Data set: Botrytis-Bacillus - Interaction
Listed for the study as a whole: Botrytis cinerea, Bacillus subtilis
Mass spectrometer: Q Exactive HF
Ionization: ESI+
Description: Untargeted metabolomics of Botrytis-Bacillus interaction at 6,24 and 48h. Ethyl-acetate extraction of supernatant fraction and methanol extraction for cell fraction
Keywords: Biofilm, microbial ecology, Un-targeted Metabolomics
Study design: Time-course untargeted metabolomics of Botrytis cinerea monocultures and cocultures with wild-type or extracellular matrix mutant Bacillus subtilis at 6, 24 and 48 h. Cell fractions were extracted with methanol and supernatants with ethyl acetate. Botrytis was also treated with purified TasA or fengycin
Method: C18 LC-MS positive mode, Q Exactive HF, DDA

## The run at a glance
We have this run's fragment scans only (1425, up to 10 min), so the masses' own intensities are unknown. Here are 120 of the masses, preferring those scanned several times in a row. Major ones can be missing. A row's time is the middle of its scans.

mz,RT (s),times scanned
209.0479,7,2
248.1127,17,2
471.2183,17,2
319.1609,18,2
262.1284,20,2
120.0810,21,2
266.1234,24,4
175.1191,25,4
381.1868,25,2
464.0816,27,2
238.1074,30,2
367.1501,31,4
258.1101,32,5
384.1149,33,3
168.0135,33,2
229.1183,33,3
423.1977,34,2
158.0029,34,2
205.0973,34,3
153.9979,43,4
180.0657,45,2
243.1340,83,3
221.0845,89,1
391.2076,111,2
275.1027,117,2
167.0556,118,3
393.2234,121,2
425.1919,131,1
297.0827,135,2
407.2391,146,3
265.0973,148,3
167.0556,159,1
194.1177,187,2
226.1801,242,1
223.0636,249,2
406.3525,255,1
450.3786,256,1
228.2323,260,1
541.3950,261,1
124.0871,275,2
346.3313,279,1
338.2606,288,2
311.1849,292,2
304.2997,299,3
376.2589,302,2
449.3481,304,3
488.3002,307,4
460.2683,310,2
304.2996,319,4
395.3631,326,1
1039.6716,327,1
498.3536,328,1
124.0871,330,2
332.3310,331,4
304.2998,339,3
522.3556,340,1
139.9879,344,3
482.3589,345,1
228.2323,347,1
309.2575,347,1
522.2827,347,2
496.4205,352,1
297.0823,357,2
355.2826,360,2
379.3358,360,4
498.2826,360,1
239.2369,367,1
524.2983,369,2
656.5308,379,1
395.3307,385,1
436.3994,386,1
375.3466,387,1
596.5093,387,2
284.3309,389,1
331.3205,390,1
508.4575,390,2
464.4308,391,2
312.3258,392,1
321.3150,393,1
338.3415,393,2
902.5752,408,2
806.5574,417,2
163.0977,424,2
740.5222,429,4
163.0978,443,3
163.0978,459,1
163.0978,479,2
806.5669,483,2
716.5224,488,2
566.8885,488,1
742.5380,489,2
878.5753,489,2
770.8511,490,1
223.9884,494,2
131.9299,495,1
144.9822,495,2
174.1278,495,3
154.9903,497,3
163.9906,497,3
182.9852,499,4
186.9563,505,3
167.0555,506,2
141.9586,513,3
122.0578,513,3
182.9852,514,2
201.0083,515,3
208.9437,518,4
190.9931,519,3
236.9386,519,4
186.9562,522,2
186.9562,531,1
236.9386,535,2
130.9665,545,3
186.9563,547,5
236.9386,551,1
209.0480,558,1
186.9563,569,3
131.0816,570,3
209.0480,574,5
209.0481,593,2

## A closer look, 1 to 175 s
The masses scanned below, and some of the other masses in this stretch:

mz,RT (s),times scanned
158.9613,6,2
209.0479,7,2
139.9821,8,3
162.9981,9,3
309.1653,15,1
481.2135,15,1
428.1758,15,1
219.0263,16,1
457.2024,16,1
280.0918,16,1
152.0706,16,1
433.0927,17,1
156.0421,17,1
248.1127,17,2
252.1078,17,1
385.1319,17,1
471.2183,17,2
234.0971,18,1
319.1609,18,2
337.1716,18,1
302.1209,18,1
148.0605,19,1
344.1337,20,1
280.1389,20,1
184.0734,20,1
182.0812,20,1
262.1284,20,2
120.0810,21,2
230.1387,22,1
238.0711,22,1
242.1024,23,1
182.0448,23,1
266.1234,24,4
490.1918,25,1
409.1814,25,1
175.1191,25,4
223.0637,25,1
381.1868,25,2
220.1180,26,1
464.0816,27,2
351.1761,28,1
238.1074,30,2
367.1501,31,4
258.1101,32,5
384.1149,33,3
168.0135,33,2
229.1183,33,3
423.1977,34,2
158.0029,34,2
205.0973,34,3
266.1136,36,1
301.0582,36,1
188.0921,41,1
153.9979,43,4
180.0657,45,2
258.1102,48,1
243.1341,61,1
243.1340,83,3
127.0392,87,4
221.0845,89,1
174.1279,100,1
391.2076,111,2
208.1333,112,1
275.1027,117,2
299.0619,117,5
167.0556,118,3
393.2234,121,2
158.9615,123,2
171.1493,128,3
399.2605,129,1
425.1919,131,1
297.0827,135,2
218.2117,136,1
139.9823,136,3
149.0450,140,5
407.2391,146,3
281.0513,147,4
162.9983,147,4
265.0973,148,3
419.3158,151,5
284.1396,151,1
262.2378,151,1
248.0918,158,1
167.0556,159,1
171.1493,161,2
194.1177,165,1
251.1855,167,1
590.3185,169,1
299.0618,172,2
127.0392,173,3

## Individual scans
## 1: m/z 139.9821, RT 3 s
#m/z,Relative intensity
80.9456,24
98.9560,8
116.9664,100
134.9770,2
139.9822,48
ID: Likely inorganic or metal-containing ion. Estimated probability 0.80.

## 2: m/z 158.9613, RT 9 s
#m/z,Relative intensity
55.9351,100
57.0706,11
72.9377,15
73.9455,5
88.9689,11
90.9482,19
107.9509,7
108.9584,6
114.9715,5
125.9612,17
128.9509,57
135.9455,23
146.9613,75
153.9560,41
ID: Likely salt cluster ion. Estimated probability 0.80.

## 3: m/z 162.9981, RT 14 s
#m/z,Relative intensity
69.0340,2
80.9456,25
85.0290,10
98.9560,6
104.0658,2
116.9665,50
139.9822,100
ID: Likely inorganic or metal-containing ion. Estimated probability 0.80.

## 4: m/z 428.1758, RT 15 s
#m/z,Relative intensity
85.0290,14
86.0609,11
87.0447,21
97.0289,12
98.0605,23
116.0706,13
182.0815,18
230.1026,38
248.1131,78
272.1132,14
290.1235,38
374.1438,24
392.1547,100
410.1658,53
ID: C16H30NO12+; most likely C16H29NO12 as [M+H]+. No structure assigned. Estimated probability 0.89.
Peak formulas, by exact mass: m/z 410.1658 C16H28NO11+ (loss of H2O) | m/z 290.1235 C12H20NO7+ (loss of C4H10O5) | m/z 248.1131 C10H18NO6+ (loss of C6H12O6) | m/z 230.1026 C10H16NO5+ (loss of C6H14O7) | m/z 182.0815 C9H12NO3+ | m/z 116.0706 C5H10NO2+ | m/z 98.0605 C5H8NO+ | m/z 97.0289 C5H5O2+ | m/z 87.0447 C4H7O2+ | m/z 86.0609 C4H8NO+ | m/z 85.0290 C4H5O2+

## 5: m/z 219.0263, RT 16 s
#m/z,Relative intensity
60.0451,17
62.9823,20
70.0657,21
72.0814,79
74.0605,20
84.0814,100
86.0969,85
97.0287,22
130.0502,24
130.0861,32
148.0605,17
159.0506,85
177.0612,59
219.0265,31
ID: Fragments with one fitting formula: 130.0502 C5H8NO3+, 97.0287 C5H5O2+, 74.0605 C3H8NO+, 70.0657 C4H8N+, 60.0451 C2H6NO+. Often a marker: 70.0657 (proline immonium); isomers are possible.

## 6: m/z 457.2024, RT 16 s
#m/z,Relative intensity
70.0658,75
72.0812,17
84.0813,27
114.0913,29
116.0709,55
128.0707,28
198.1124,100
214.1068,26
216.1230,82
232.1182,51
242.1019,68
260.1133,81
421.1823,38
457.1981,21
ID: Best ion formula, uncertain: C17H33N2O12+. This ion alone may not settle the call. Estimated probability 0.73.
Peak formulas, by exact mass: m/z 421.1823 C17H29N2O10+ (loss of 2 H2O) | m/z 260.1133 C11H18NO6+ (loss of C6H15NO6) | m/z 232.1182 C10H18NO5+ | m/z 216.1230 C10H18NO4+ | m/z 198.1124 C10H16NO3+ | m/z 128.0707 C6H10NO2+ | m/z 116.0709 C5H10NO2+ | m/z 114.0913 C6H12NO+ | m/z 84.0813 C5H10N+ | m/z 72.0812 C4H10N+ | m/z 70.0658 C4H8N+

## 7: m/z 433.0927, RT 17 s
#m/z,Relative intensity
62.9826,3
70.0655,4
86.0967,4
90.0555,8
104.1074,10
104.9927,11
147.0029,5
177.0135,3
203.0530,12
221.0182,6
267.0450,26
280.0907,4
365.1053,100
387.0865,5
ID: Fragments with one fitting formula: 104.1074 C5H14NO+, 90.0555 C3H8NO2+.

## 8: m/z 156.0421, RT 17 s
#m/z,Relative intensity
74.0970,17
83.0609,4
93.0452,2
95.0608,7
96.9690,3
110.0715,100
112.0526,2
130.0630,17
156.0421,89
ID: Composition C8H7NNaO+; not identified further. This ion alone may not settle the call. Some main peaks are unassigned, so the spectrum may be mixed.

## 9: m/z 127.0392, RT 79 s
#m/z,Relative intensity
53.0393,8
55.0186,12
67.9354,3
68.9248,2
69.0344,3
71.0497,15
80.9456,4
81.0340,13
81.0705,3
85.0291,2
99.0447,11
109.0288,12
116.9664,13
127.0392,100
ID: Composition C6H7O3+; not identified further. Estimated probability 1.00.
Peak formulas, by exact mass: m/z 127.0392 precursor | m/z 109.0288 C6H5O2+ (loss of H2O) | m/z 99.0447 C5H7O2+ (loss of CO) | m/z 85.0291 C4H5O2+ (loss of C2H2O) | m/z 81.0340 C5H5O+ (loss of CH2O2) | m/z 71.0497 C4H7O+ (loss of C2O2) | m/z 69.0344 C4H5O+ (loss of C2H2O2) | m/z 55.0186 C3H3O+ (loss of C3H4O2) | m/z 53.0393 C4H5+ (loss of C2H2O3)

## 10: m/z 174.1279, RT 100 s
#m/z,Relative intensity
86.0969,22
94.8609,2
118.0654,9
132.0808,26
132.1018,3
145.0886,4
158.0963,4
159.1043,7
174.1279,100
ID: Composition C12H16N+; not identified further. Estimated probability 1.00.
Structure candidates for C12H15N [M+H]+, most likely first: 2,2,4-Trimethyl-1,2-dihydroquinoline, CC1=CC(C)(C)Nc2ccccc21, p=0.35 | other, p=0.65
Peak formulas, by exact mass: m/z 174.1279 precursor | m/z 159.1043 C11H13N+• | m/z 158.0963 C11H12N+ (loss of CH4) | m/z 145.0886 C10H11N+• | m/z 132.0808 C9H10N+ (loss of C3H6) | m/z 118.0654 C8H8N+ (loss of C4H8) | m/z 86.0969 C5H12N+ (loss of C7H4)

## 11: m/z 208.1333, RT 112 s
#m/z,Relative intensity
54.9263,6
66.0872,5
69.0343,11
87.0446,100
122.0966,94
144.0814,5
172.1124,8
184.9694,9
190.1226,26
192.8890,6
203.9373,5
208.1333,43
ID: Composition C12H18NO2+; not identified further. Estimated probability 1.00. Class: Carboxylic acids and derivatives.
Peak formulas, by exact mass: m/z 208.1333 precursor | m/z 190.1226 C12H16NO+ (loss of H2O) | m/z 172.1124 C12H14N+ (loss of 2 H2O) | m/z 144.0814 C10H10N+ | m/z 122.0966 C8H12N+ (loss of C4H6O2) | m/z 87.0446 C4H7O2+ (loss of C8H11N) | m/z 69.0343 C4H5O+ (loss of C8H13NO)

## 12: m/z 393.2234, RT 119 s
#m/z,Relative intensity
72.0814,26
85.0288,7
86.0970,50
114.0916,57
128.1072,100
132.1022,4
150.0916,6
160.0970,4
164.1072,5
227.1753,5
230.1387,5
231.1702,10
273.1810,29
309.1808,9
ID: C17H33N2O8+; most likely C17H32N2O8 as [M+H]+. No structure assigned. Estimated probability 0.87. Class: Carboxylic acids and derivatives.
Peak formulas, by exact mass: m/z 309.1808 C16H25N2O4+ | m/z 273.1810 C13H25N2O4+ (loss of C4H8O4) | m/z 231.1702 C11H23N2O3+ (loss of C6H10O5) | m/z 230.1387 C11H20NO4+ (loss of C6H13NO4) | m/z 227.1753 C12H23N2O2+ (loss of C5H10O6) | m/z 164.1072 C10H14NO+ | m/z 150.0916 C9H12NO+ | m/z 128.1072 C7H14NO+ | m/z 114.0916 C6H12NO+ | m/z 86.0970 C5H12N+ | m/z 85.0288 C4H5O2+ | m/z 72.0814 C4H10N+

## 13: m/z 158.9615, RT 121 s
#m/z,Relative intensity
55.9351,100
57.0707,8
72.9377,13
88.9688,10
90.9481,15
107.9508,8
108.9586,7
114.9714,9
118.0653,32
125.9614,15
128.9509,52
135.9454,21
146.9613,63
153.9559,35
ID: Likely salt cluster ion. Estimated probability 0.80.

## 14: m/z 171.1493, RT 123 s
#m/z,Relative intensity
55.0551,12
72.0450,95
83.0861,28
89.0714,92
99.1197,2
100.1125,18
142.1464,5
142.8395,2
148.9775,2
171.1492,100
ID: C9H19N2O+; most likely C9H18N2O as [M+H]+. No structure assigned. Estimated probability 0.90.
Structure candidates for C9H18N2O [M+H]+, most likely first: 3-Cyclohexyl-1,1-dimethylurea, CN(C)C(=O)NC1CCCCC1, p=0.28 | other, p=0.72
Peak formulas, by exact mass: m/z 171.1492 precursor | m/z 100.1125 C6H14N+ (loss of C3H5NO) | m/z 89.0714 C3H9N2O+ (loss of C6H10) | m/z 83.0861 C6H11+ (loss of C3H8N2O) | m/z 72.0450 C3H6NO+ (loss of C6H13N) | m/z 55.0551 C4H7+ (loss of C5H12N2O)

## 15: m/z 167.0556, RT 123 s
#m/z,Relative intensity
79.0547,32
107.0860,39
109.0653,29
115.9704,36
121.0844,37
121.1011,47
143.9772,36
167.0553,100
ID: Likely inorganic or metal-containing ion. This scan alone may not settle the call. Estimated probability 0.78.

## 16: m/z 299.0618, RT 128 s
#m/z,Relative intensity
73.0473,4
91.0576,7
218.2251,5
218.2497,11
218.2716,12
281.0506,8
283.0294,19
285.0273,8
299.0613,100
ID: Likely metal adduct ion. Estimated probability 0.52.

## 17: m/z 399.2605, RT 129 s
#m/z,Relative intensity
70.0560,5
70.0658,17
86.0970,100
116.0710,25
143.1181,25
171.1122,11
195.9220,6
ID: Tentatively Ile-Gly-Leu-Pro, CCC(C)C(N)C(=O)NCC(=O)NC(CC(C)C)C(=O)N1CCCC1C(=O)O or a related isomer (C19H34N4O5, [M+H]+). Estimated probability 0.52.
Peak formulas, by exact mass: m/z 143.1181 C7H15N2O+ | m/z 116.0710 C5H10NO2+ | m/z 86.0970 C5H12N+ | m/z 70.0658 C4H8N+

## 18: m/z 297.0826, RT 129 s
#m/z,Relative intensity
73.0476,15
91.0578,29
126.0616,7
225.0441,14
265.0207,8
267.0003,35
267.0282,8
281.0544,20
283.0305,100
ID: Probably not a sample metabolite as such: iron adduct ion, FeC10H25O4S+. Estimated probability 0.68.

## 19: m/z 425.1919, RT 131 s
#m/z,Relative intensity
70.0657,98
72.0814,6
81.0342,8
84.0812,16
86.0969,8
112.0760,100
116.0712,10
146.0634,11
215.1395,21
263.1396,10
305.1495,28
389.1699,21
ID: C20H29N2O8+; most likely C20H28N2O8 as [M+H]+. No structure assigned. Estimated probability 0.74.
Structure candidates for C20H28N2O8 [M+H]+, most likely first: O=C(O)C(Cc1ccccc1)NC(=O)C1CCCN1CC1(O)OC(CO)C(O)C1O (in silico), p=0.12 | O=C(O)C(Cc1ccccc1)NC(=O)C1CCCN1C1OC(CO)C(O)C(O)C1O (in silico), p=0.04 | other, p=0.84
Peak formulas, by exact mass: m/z 305.1495 C16H21N2O4+ (loss of C4H8O4) | m/z 263.1396 C14H19N2O3+ (loss of C6H10O5) | m/z 215.1395 C10H19N2O3+ | m/z 116.0712 C5H10NO2+ | m/z 112.0760 C6H10NO+ | m/z 86.0969 C5H12N+ | m/z 84.0812 C5H10N+ | m/z 81.0342 C5H5O+ | m/z 72.0814 C4H10N+ | m/z 70.0657 C4H8N+

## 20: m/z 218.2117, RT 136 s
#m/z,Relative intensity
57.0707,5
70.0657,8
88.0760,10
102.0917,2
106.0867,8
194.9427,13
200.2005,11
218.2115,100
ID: Composition C12H28NO2+; not identified further. Estimated probability 1.00. Class: Organonitrogen compounds.
Peak formulas, by exact mass: m/z 218.2115 precursor | m/z 200.2005 C12H26NO+ (loss of H2O) | m/z 106.0867 C4H12NO2+ (loss of C8H16) | m/z 102.0917 C5H12NO+ (loss of C7H16O) | m/z 88.0760 C4H10NO+ (loss of C8H18O) | m/z 70.0657 C4H8N+ | m/z 57.0707 C4H9+ (loss of C8H19NO2)

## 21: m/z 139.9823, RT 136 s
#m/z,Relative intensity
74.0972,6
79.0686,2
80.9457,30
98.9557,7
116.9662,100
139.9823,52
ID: Likely inorganic or metal-containing ion. Estimated probability 0.80.

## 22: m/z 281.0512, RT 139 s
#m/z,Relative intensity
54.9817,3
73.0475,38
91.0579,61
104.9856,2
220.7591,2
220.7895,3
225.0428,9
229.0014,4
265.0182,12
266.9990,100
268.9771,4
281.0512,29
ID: Likely siloxane background ion. Estimated probability 0.95.

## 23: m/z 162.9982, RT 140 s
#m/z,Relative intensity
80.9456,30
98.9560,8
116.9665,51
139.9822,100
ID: Likely inorganic or metal-containing ion. Estimated probability 0.80.

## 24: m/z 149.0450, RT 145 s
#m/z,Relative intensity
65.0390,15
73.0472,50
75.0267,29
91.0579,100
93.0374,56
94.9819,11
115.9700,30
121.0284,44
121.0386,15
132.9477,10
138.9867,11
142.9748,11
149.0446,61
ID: Unassigned.

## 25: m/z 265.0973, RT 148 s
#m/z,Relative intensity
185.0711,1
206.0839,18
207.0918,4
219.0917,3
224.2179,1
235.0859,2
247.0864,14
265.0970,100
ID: Likely Perlolyrine, OCc1ccc(-c2nccc3c2[nH]c2ccccc23)o1 (C16H12N2O2, [M+H]+). Estimated probability 0.73.
Structure candidates for C16H12N2O2 [M+H]+, most likely first: Perlolyrine, OCc1ccc(-c2nccc3c2[nH]c2ccccc23)o1, p=0.73 | other, p=0.27
Peak formulas, by exact mass: m/z 265.0970 precursor | m/z 247.0864 C16H11N2O+ (loss of H2O) | m/z 219.0917 C15H11N2+ (loss of CH2O2) | m/z 207.0918 C14H11N2+ (loss of C2H2O2) | m/z 206.0839 C14H10N2+• | m/z 185.0711 C11H9N2O+ (loss of C5H4O)

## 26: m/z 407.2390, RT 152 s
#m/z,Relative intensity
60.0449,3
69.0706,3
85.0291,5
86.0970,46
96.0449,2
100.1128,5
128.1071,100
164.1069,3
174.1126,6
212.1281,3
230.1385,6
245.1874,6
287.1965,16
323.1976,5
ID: Formula candidates: C18H35N2O8+ 0.81. If C18H35N2O8+: peaks explained: 323.1976 C17H27N2O4+, 287.1965 C14H27N2O4+, 245.1874 C12H25N2O3+, 230.1385 C11H20NO4+, 174.1126 C8H16NO3+, 128.1071 C7H14NO+, 100.1128 C6H14N+, 86.0970 C5H12N+, 85.0291 C4H5O2+.

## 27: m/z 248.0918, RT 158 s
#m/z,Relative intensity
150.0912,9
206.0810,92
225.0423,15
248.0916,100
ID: Best ion formula, uncertain: C13H14NO4+. Estimated probability 0.51.
Peak formulas, by exact mass: m/z 248.0916 precursor | m/z 206.0810 C11H12NO3+ (loss of C2H2O) | m/z 150.0912 C9H12NO+ (loss of C4H2O3)

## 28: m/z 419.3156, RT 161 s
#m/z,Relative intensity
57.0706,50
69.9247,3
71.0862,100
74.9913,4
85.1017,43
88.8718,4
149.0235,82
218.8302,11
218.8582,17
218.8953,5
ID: C26H43O4+; most likely C26H42O4 as [M+H]+. No structure assigned. Estimated probability 0.96. Class: Benzene and substituted derivatives.
Peak formulas, by exact mass: m/z 149.0235 C8H5O3+ | m/z 85.1017 C6H13+ | m/z 71.0862 C5H11+ | m/z 57.0706 C4H9+

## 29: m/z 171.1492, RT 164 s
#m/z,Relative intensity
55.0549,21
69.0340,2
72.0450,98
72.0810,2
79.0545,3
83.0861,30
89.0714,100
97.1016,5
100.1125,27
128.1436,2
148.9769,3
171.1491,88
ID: C9H19N2O+; most likely C9H18N2O as [M+H]+. No structure assigned. Estimated probability 0.89.
Structure candidates for C9H18N2O [M+H]+, most likely first: 3-Cyclohexyl-1,1-dimethylurea, CN(C)C(=O)NC1CCCCC1, p=0.28 | other, p=0.72
Peak formulas, by exact mass: m/z 171.1491 precursor | m/z 100.1125 C6H14N+ (loss of C3H5NO) | m/z 97.1016 C7H13+ (loss of C2H6N2O) | m/z 89.0714 C3H9N2O+ (loss of C6H10) | m/z 83.0861 C6H11+ (loss of C3H8N2O) | m/z 72.0450 C3H6NO+ (loss of C6H13N) | m/z 55.0549 C4H7+ (loss of C5H12N2O)

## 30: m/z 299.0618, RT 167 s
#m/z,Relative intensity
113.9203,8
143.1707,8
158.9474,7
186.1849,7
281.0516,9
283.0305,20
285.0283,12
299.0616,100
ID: Best ion formula, uncertain: C12H16N2O3PS+. This scan alone may not settle the call.

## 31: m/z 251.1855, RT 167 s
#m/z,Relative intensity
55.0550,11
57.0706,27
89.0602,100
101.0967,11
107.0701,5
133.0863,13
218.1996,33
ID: Likely Tetraethyleneglycol monobutyl ether, CCCCOCCOCCOCCOCCO (C12H26O5, [M+H]+). Estimated probability 0.79. Class: Organooxygen compounds.
Structure candidates for C12H26O5 [M+H]+, most likely first: Tetraethyleneglycol monobutyl ether, CCCCOCCOCCOCCOCCO, p=0.79 | other, p=0.21
Peak formulas, by exact mass: m/z 133.0863 C6H13O3+ (*CCOCCOCCO) | m/z 107.0701 C4H11O3+ (*OCCOCCO) | m/z 101.0967 C6H13O+ (*CCOCCCC) | m/z 89.0602 C4H9O2+ (*CCOCCO) | m/z 57.0706 C4H9+ (*CCCC) | m/z 55.0550 C4H7+

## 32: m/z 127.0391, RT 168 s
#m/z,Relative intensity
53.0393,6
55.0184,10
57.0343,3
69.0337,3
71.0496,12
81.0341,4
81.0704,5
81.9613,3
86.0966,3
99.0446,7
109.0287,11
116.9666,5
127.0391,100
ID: Precursor loses H2O to 109.0287, CO to 99.0446, CH2O2 to 81.0341, C2H2O3 to 53.0393. Fragments with one fitting formula: 109.0287 C6H5O2+, 99.0446 C5H7O2+, 81.0341 C5H5O+, 71.0496 C4H7O+, 69.0337 C4H5O+, 55.0184 C3H3O+.

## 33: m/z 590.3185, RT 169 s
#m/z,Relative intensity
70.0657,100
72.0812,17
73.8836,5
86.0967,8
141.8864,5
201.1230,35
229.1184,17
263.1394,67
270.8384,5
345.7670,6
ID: Tentatively CC(C)CC(N)C(=O)NC(C(=O)NC(Cc1ccccc1)C(=O)N1CCCC1C(=O)NC(CC(=O)O)C(=O)O)C(C)C or a related isomer (C29H43N5O8, [M+H]+). Estimated probability 0.51.
Peak formulas, by exact mass: m/z 263.1394 C14H19N2O3+ | m/z 229.1184 C10H17N2O4+ | m/z 86.0967 C5H12N+ | m/z 72.0812 C4H10N+ | m/z 70.0657 C4H8N+

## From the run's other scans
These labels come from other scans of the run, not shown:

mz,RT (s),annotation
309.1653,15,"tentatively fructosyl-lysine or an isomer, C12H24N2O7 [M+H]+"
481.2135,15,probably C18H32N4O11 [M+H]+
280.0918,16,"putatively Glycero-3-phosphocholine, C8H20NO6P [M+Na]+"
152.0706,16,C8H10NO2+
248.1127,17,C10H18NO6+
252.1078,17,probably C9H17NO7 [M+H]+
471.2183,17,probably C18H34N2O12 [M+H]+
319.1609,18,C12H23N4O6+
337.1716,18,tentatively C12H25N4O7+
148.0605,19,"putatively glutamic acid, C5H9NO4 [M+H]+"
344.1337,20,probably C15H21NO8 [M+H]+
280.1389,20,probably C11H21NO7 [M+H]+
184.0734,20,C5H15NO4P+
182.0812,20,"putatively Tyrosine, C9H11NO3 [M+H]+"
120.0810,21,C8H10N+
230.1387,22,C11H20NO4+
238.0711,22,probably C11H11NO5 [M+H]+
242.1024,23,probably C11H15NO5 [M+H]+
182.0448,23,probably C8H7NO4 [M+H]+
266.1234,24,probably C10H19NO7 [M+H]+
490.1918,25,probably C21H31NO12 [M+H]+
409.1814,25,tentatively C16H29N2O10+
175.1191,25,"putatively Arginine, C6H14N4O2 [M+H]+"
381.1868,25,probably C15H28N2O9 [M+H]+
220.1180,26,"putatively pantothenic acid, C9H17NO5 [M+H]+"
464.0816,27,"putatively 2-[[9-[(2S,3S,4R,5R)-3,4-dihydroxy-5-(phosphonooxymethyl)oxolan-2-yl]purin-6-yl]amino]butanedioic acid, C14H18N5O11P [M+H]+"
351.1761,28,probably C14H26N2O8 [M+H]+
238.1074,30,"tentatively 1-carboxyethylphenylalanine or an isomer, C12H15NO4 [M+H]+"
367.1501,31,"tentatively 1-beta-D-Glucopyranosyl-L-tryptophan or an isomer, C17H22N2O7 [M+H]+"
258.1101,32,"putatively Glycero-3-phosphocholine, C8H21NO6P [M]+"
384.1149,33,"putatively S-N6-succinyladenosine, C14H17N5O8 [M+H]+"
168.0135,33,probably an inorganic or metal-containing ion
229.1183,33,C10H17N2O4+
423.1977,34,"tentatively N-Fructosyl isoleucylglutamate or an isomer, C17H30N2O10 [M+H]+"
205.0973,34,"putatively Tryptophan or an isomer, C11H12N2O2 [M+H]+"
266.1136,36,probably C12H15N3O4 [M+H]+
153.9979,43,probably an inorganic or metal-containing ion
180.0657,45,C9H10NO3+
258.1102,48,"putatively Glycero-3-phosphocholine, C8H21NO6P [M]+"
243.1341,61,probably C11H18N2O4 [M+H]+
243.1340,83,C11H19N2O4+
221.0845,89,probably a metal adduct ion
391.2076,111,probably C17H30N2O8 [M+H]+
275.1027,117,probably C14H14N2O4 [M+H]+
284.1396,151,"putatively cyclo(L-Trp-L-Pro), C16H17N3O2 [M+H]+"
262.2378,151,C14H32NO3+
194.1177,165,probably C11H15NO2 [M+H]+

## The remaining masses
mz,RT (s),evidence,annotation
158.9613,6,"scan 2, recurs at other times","probably a salt cluster ion (perhaps background, or a peak's tail)"
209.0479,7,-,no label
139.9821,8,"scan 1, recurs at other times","probably an inorganic or metal-containing ion (perhaps background, or a peak's tail)"
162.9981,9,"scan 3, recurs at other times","probably an inorganic or metal-containing ion (perhaps background, or a peak's tail)"
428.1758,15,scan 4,probably C16H29NO12 [M+H]+
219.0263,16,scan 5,no label
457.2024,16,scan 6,tentatively C17H33N2O12+
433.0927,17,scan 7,no label
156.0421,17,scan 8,probably C8H7NNaO+ (the spectrum may be mixed)
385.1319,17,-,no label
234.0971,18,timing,probably [M+H-H2O]+ of the molecule that gives 252.1078 (C9H17NO7)
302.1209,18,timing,probably [M+Na]+ of the molecule that gives 280.1389 (C11H21NO7)
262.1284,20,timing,probably [M+H-H2O]+ of the molecule that gives 280.1389 (C11H21NO7)
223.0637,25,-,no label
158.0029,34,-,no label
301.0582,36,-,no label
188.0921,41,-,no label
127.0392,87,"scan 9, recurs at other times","C6H7O3+ (perhaps background, or a peak's tail)"
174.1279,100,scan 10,C12H16N+
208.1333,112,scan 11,C12H18NO2+
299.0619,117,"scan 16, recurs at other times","probably a metal adduct ion (perhaps background, or a peak's tail)"
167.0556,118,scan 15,probably an inorganic or metal-containing ion
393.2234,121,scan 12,probably C17H32N2O8 [M+H]+
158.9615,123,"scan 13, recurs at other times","probably a salt cluster ion (perhaps background, or a peak's tail)"
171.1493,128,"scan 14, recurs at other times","probably C9H18N2O [M+H]+ (perhaps background, or a peak's tail)"
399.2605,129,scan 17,"tentatively Ile-Gly-Leu-Pro or an isomer, C19H34N4O5 [M+H]+"
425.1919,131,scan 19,probably C20H28N2O8 [M+H]+
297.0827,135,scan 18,probably an iron adduct ion
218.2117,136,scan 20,C12H28NO2+
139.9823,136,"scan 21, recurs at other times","probably an inorganic or metal-containing ion (perhaps background, or a peak's tail)"
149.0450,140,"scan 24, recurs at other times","no label (perhaps background, or a peak's tail)"
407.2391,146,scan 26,no label
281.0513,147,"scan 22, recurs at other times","probably a siloxane background ion (perhaps background, or a peak's tail)"
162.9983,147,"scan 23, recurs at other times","probably an inorganic or metal-containing ion (perhaps background, or a peak's tail)"
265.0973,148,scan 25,"likely Perlolyrine, C16H12N2O2 [M+H]+"
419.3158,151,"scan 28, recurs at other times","probably C26H42O4 [M+H]+ (perhaps background, or a peak's tail)"
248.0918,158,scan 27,tentatively C13H14NO4+
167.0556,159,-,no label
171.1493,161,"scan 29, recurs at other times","probably C9H18N2O [M+H]+ (perhaps background, or a peak's tail)"
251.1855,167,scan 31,"likely Tetraethyleneglycol monobutyl ether, C12H26O5 [M+H]+, usually a lab contaminant"
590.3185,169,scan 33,"tentatively CC(C)CC(N)C(=O)NC(C(=O)NC(Cc1ccccc1)C(=O)N1CCCC1C(=O)NC(CC(=O)O)C(=O)O)C(C)C or an isomer, C29H43N5O8 [M+H]+"
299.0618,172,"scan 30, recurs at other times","tentatively C12H16N2O3PS+ (perhaps background, or a peak's tail)"
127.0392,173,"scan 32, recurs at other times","no label (perhaps background, or a peak's tail)"

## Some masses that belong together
- At 17 s, 2 masses probably come from one molecule, C9H17NO7: 252.1078 [M+H]+ and 234.0971 [M+H-H2O]+.
- At 20 s, 3 masses probably come from one molecule, C11H21NO7: 280.1389 [M+H]+, 302.1209 [M+Na]+ and 262.1284 [M+H-H2O]+.